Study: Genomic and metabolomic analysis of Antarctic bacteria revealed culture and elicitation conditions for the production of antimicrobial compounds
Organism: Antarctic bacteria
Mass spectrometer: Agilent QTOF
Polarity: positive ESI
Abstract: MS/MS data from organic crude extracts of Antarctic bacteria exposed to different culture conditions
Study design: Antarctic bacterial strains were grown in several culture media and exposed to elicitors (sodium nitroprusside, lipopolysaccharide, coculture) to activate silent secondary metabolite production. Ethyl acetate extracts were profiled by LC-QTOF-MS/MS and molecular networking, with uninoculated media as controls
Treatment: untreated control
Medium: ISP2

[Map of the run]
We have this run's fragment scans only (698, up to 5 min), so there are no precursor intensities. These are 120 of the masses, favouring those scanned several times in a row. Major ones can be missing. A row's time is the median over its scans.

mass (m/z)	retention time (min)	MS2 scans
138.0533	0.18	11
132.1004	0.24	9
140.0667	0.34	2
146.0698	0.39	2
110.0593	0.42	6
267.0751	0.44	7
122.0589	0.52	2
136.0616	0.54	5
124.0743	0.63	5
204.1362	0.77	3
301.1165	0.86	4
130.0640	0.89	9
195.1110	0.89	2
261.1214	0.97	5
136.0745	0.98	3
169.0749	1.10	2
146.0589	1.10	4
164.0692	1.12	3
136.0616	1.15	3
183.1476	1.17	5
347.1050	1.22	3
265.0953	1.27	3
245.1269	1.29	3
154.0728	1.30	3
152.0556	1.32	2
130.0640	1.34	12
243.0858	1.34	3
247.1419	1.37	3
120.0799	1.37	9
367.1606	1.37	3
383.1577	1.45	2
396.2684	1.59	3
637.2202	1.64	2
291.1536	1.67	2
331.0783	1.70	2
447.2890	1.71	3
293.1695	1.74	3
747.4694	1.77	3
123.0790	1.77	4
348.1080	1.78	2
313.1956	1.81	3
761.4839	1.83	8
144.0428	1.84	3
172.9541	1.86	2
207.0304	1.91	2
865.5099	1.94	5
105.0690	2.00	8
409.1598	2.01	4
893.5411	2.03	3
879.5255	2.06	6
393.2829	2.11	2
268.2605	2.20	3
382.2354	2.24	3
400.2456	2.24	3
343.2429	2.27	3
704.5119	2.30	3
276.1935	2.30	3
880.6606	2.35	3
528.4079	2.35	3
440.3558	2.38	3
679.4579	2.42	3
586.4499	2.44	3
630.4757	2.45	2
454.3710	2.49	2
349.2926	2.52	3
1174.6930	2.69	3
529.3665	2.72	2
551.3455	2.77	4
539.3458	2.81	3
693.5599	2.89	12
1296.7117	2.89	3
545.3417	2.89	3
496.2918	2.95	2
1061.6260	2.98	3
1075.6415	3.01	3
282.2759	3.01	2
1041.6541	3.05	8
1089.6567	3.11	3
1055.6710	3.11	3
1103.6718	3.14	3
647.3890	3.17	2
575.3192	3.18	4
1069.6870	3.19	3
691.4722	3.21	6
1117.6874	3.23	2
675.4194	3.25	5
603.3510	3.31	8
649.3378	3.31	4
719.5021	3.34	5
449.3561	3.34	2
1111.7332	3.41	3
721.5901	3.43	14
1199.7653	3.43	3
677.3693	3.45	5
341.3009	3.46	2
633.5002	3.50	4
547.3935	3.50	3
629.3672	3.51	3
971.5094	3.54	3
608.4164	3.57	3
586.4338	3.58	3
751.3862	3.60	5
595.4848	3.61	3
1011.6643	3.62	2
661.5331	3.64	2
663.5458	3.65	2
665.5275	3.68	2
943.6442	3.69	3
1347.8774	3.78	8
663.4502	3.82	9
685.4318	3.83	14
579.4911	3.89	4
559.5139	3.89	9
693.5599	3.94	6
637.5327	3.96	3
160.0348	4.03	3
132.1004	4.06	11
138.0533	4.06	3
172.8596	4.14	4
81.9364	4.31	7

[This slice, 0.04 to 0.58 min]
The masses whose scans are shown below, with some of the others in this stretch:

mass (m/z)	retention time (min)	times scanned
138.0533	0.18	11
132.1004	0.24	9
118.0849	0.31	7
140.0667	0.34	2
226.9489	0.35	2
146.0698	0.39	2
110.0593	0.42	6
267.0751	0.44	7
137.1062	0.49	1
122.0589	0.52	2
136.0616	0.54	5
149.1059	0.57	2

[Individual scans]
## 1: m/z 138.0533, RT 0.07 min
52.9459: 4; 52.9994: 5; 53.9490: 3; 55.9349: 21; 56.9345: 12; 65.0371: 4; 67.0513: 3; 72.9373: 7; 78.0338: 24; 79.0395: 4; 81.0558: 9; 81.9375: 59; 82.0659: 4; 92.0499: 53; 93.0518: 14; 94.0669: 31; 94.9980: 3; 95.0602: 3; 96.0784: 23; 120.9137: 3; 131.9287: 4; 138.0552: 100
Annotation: Tentative composition C7H8NO2+.

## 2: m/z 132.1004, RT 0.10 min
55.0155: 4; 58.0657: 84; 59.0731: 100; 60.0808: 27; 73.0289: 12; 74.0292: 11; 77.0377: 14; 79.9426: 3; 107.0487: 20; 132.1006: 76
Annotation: C6H14NO2+; most likely C6H13NO2 as [M+H]+. No structure assigned. Estimated probability 0.90.
Candidates for C6H13NO2 [M+H]+, with the chance of each:
0.56 Beta-alanine betaine, C[N+](C)(C)CCC(=O)[O-]
0.44 none of these
Assigned peaks:
m/z 132.1006 C6H14NO2+ (precursor)
m/z 73.0289 C3H5O2+ loss of C3H9N
m/z 60.0808 C3H10N+ loss of C3H4O2
m/z 58.0657 C3H8N+ loss of C3H6O2

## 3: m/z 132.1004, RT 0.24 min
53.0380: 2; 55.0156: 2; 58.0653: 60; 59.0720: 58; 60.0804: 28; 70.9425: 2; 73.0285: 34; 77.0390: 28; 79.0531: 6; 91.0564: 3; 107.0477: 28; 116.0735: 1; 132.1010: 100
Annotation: C6H14NO2+; most likely C6H13NO2 as [M+H]+. No structure assigned. Estimated probability 0.90.
Candidates for C6H13NO2 [M+H]+, with the chance of each:
0.56 Beta-alanine betaine, C[N+](C)(C)CCC(=O)[O-]
0.44 none of these
Assigned peaks:
m/z 132.1010 C6H14NO2+ (precursor)
m/z 79.0531 C6H7+ loss of 2 H2O + NH3
m/z 73.0285 C3H5O2+ loss of C3H9N
m/z 60.0804 C3H10N+ loss of C3H4O2
m/z 58.0653 C3H8N+ loss of C3H6O2

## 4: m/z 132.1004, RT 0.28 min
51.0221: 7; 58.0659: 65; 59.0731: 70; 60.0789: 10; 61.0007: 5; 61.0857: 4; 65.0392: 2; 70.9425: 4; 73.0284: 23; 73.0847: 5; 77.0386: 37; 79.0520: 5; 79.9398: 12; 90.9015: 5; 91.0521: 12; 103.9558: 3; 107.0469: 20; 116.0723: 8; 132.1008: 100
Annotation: Composition C6H14NO2+; not identified further. This scan alone may not settle the call. Estimated probability 0.97.
Candidates, with the chance of each:
0.17 (2-hydroxy-3-oxopropyl)-trimethylazanium, C[N+](C)(C)CC(O)C=O as [M]+
0.13 Beta-alanine betaine, C[N+](C)(C)CCC(=O)[O-] as [M+H]+
0.70 none of these
Assigned peaks:
m/z 132.1008 C6H14NO2+ (precursor)
m/z 73.0284 C3H5O2+ loss of C3H9N
m/z 58.0659 C3H8N+ loss of C3H6O2
m/z 51.0221 C4H3+

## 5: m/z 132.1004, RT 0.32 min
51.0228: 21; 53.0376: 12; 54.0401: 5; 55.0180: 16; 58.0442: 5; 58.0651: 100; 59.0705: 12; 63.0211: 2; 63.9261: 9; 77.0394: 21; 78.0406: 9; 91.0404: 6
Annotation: C6H14NO2+; most likely C6H13NO2 as [M+H]+. No structure assigned. Estimated probability 0.86.
Candidates for C6H13NO2 [M+H]+, with the chance of each:
0.10 Alanine betaine, CC(C(=O)[O-])[N+](C)(C)C
0.90 none of these
Assigned peaks:
m/z 58.0651 C3H8N+ loss of C3H6O2
m/z 55.0180 C3H3O+
m/z 53.0376 C4H5+
m/z 51.0228 C4H3+

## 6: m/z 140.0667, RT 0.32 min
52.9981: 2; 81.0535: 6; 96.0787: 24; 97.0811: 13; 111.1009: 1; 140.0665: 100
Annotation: Tentative composition C5H11NNaO2+. This scan alone may not settle the call. Estimated probability 0.82.
Assigned peaks:
m/z 140.0665 C5H11NNaO2+ (precursor)
m/z 96.0787 C4H11NNa+ loss of CO2
m/z 52.9981 CH2NaO+ loss of C4H9NO

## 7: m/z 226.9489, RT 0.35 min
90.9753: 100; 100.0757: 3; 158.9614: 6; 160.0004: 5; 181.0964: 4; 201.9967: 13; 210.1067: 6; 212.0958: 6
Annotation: Likely salt cluster ion. This scan alone may not settle the call. Estimated probability 0.95.

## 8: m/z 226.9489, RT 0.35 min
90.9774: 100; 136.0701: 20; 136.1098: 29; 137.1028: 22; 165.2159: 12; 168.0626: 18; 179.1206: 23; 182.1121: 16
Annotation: Likely salt cluster ion. This scan alone may not settle the call. Estimated probability 0.95.

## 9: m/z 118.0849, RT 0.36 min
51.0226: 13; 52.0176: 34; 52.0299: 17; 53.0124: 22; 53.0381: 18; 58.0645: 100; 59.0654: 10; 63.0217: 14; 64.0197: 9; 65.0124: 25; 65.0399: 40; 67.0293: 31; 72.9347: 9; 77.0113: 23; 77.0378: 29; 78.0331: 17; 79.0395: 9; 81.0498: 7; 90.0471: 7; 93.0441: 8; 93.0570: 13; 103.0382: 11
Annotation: Tentative composition C5H12NO2+. Estimated probability 0.80.
Assigned peaks:
m/z 65.0399 C5H5+ loss of 2 H2O + NH3
m/z 58.0645 C3H8N+ loss of C2H4O2
m/z 53.0381 C4H5+
m/z 52.0176 C3H2N+
m/z 51.0226 C4H3+

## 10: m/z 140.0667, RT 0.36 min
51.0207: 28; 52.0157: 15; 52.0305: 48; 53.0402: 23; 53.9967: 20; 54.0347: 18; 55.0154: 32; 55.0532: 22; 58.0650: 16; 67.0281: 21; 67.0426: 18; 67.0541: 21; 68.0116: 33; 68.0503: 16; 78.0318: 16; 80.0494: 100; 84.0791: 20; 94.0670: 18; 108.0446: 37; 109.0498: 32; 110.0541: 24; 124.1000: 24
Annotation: Tentative composition C5H11NNaO2+. This ion alone may not settle the call. Estimated probability 0.66.
Assigned peaks:
m/z 80.0494 C5H6N+
m/z 78.0318 C3H5NNa+ loss of C2H6O2
m/z 68.0503 C4H6N+
m/z 67.0541 C5H7+
m/z 58.0650 C3H8N+ loss of C2H3NaO2
m/z 55.0532 C4H7+ loss of CH4NNaO2
m/z 55.0154 CH4NaO+ loss of C4H7NO
m/z 54.0347 C3H4N+
m/z 52.0157 CH3NNa+ loss of C4H8O2

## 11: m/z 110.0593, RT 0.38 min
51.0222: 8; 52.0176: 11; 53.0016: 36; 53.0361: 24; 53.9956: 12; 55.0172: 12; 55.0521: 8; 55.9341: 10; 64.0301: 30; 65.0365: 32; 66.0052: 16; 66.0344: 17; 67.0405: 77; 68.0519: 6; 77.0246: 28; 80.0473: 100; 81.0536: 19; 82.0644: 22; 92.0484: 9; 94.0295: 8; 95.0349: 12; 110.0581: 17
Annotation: C6H8NO+; most likely C6H7NO as [M+H]+. No structure assigned. Estimated probability 0.95. Class: Pyridines and derivatives.
Candidates for C6H7NO [M+H]+, with the chance of each:
0.34 6-Methyl-3-hydroxypyridine, Cc1ccc(O)cn1
0.66 none of these
Assigned peaks:
m/z 110.0581 C6H8NO+ (precursor)
m/z 94.0295 C5H4NO+ loss of CH4
m/z 92.0484 C6H6N+ loss of H2O
m/z 82.0644 C5H8N+ loss of CO
m/z 66.0344 C4H4N+ loss of C2H4O
m/z 55.0172 C3H3O+ loss of C3H5N
m/z 53.0016 C3HO+ loss of C3H7N
m/z 52.0176 C3H2N+ loss of C3H6O
m/z 51.0222 C4H3+ loss of C2H5NO

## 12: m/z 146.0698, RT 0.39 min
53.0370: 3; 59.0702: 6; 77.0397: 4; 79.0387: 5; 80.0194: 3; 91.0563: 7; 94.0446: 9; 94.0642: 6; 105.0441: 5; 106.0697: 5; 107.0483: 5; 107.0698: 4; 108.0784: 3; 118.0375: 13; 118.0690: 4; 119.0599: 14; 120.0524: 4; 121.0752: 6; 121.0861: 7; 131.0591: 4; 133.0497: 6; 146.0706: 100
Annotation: Precursor loses HCN to 119.0599, C2H4 to 118.0375. Fragments with one fitting formula: 79.0387 C2H7O3+.

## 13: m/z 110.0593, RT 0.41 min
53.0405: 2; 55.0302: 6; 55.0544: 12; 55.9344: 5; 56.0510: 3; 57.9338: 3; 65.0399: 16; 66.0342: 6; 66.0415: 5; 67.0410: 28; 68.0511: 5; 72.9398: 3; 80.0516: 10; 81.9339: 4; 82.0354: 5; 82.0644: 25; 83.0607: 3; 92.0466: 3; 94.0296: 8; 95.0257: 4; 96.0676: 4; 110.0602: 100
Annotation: C6H8NO+; most likely C6H7NO as [M+H]+. No structure assigned. Estimated probability 0.93. Class: Pyridines and derivatives. This scan alone may not settle the call.
Candidates for C6H7NO [M+H]+, with the chance of each:
0.32 6-Methyl-3-hydroxypyridine, Cc1ccc(O)cn1
0.05 3-Hydroxy-2-methylpyridine, Cc1ncccc1O
0.63 none of these
Assigned peaks:
m/z 110.0602 C6H8NO+ (precursor)
m/z 94.0296 C5H4NO+ loss of CH4
m/z 82.0644 C5H8N+ loss of CO
m/z 66.0342 C4H4N+ loss of C2H4O
m/z 65.0399 C5H5+ loss of CH3NO
m/z 55.0544 C4H7+ loss of C2HNO

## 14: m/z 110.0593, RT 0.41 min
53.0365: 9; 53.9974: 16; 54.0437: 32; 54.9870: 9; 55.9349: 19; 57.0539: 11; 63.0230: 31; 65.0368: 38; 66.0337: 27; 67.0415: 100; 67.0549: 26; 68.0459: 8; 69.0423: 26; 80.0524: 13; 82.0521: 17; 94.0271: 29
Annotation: C6H8NO+; most likely C6H7NO as [M+H]+. No structure assigned. Estimated probability 0.93.
Candidates for C6H7NO [M+H]+, with the chance of each:
0.36 1-Methyl-2-pyridone, Cn1ccccc1=O
0.03 2-aminophenol, Nc1ccccc1O
0.61 none of these
Assigned peaks:
m/z 94.0271 C5H4NO+ loss of CH4
m/z 67.0549 C5H7+ loss of HNCO
m/z 66.0337 C4H4N+ loss of C2H4O
m/z 65.0368 C5H5+ loss of CH3NO
m/z 63.0230 C5H3+ loss of CH5NO
m/z 53.9974 C2NO+ loss of C4H8

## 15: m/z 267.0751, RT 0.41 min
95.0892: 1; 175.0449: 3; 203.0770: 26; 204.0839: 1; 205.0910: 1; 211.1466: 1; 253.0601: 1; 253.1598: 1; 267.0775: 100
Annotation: Tentative composition C10H16N2NaO3S+. This scan alone may not settle the call. Estimated probability 0.68.
Candidates for C10H16N2O3S [M+Na]+, with the chance of each:
0.26 Cyclo(L-Pro-OMet), C[S+]([O-])CCC1NC(=O)C2CCCN2C1=O
0.74 none of these
Assigned peaks:
m/z 267.0775 C10H16N2NaO3S+ (precursor)
m/z 203.0770 C9H12N2NaO2+ loss of CH4OS

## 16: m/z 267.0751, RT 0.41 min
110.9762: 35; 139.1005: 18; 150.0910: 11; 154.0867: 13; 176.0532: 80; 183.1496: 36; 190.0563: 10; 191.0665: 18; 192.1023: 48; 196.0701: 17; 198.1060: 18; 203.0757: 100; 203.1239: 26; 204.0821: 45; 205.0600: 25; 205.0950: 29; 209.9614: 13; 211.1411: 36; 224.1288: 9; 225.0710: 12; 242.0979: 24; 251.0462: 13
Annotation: Tentative composition C10H16N2NaO3S+. This scan alone may not settle the call.

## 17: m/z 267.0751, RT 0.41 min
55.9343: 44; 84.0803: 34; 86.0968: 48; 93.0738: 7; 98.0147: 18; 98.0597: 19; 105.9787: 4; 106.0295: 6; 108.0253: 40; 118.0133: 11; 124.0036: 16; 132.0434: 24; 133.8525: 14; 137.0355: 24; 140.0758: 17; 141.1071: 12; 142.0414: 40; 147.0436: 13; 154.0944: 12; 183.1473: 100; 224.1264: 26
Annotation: Tentative composition C10H16N2NaO3S+. This scan alone may not settle the call. Estimated probability 0.69.
Candidates for C10H16N2O3S [M+Na]+, with the chance of each:
0.26 Cyclo(L-Pro-OMet), C[S+]([O-])CCC1NC(=O)C2CCCN2C1=O
0.74 none of these
Assigned peaks:
m/z 147.0436 C9H7O2+
m/z 132.0434 C8H6NO+
m/z 106.0295 C6H4NO+
m/z 98.0597 C5H8NO+ loss of C5H8NNaO2S
m/z 86.0968 C5H12N+ loss of C5H4NNaO3S
m/z 84.0803 C5H10N+ loss of C5H6NNaO3S

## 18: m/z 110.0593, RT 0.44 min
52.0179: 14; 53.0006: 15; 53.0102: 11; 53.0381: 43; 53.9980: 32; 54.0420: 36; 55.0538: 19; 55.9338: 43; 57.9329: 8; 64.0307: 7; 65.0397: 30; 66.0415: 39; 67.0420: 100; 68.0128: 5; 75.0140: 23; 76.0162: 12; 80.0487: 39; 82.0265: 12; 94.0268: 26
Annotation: C6H8NO+; most likely C6H7NO as [M+H]+. No structure assigned. Estimated probability 0.97.
Candidates for C6H7NO [M+H]+, with the chance of each:
0.25 6-Methyl-3-hydroxypyridine, Cc1ccc(O)cn1
0.03 6-methyl-1,3-oxazepine, CC1=COC=NC=C1
0.72 none of these
Assigned peaks:
m/z 94.0268 C5H4NO+ loss of CH4
m/z 80.0487 C5H6N+ loss of CH2O
m/z 68.0128 C3H2NO+ loss of C3H6
m/z 65.0397 C5H5+ loss of CH3NO
m/z 55.0538 C4H7+ loss of C2HNO
m/z 53.9980 C2NO+ loss of C4H8
m/z 53.0381 C4H5+ loss of C2H3NO
m/z 53.0006 C3HO+ loss of C3H7N
m/z 52.0179 C3H2N+ loss of C3H6O

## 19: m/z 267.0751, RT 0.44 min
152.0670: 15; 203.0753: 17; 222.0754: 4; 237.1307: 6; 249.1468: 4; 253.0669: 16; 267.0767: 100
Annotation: Tentative composition C10H16N2NaO3S+. This scan alone may not settle the call.

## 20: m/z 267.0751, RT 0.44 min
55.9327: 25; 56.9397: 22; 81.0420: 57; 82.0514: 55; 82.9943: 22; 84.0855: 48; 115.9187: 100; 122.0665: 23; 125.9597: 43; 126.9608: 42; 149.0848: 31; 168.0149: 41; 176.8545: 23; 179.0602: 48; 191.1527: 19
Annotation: Tentative composition C10H16N2NaO3S+. This scan alone may not settle the call. Some main peaks are unassigned, so the spectrum may be mixed.

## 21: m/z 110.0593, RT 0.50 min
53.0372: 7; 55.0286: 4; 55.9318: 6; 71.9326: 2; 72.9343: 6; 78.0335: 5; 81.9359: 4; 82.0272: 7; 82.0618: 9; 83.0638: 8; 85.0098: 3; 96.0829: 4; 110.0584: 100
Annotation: C6H8NO+; most likely C6H7NO as [M+H]+. No structure assigned.

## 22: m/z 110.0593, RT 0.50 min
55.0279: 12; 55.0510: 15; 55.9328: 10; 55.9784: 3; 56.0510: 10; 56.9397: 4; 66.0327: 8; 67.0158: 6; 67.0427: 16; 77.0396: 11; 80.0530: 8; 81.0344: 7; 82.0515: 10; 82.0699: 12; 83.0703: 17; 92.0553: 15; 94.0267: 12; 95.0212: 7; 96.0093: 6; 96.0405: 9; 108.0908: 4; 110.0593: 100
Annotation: C6H8NO+; most likely C6H7NO as [M+H]+. No structure assigned.

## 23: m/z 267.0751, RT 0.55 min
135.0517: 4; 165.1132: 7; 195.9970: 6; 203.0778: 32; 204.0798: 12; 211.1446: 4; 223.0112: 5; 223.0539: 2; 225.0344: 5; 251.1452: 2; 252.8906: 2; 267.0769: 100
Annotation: Tentative composition C10H16N2NaO3S+. This scan alone may not settle the call. Estimated probability 0.68.
Candidates for C10H16N2O3S [M+Na]+, with the chance of each:
0.26 Cyclo(L-Pro-OMet), C[S+]([O-])CCC1NC(=O)C2CCCN2C1=O
0.74 none of these
Assigned peaks:
m/z 267.0769 C10H16N2NaO3S+ (precursor)
m/z 203.0778 C9H12N2NaO2+ loss of CH4OS
m/z 135.0517 C5H8N2NaO+ loss of C5H8O2S

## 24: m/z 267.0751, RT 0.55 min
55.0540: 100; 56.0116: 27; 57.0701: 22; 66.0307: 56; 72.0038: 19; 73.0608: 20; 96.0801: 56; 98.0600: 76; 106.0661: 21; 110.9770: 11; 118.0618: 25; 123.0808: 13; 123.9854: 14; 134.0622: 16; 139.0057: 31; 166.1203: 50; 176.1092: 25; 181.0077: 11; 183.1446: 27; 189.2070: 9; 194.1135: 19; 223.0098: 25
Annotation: Tentative composition C10H16N2NaO3S+. This scan alone may not settle the call. Estimated probability 0.69.
Candidates for C10H16N2O3S [M+Na]+, with the chance of each:
0.26 Cyclo(L-Pro-OMet), C[S+]([O-])CCC1NC(=O)C2CCCN2C1=O
0.74 none of these
Assigned peaks:
m/z 134.0622 C5H12NOS+ loss of C5H4NNaO2
m/z 123.0808 C8H11O+ loss of C2H5N2NaO2S
m/z 118.0618 C6H9NNa+ loss of C4H7NO3S
m/z 106.0661 C7H8N+ loss of C3H8NNaO3S
m/z 98.0600 C5H8NO+ loss of C5H8NNaO2S
m/z 96.0801 C6H10N+ loss of C4H6NNaO3S
m/z 66.0307 C2H5NNa+
m/z 57.0701 C4H9+
m/z 55.0540 C4H7+

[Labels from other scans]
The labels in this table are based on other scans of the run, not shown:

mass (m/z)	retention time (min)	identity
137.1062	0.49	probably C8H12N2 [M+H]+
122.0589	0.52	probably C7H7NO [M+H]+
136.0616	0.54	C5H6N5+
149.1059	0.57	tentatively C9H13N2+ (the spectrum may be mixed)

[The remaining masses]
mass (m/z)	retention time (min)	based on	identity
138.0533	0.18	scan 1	tentatively C7H8NO2+
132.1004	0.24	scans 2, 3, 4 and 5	probably C6H13NO2 [M+H]+
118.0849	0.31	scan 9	tentatively C5H12NO2+
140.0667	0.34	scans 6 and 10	tentatively C5H11NNaO2+
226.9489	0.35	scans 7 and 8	probably a salt cluster ion
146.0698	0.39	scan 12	no label
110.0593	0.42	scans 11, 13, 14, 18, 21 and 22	probably C6H7NO [M+H]+
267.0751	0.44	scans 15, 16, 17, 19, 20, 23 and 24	tentatively C10H16N2NaO3S+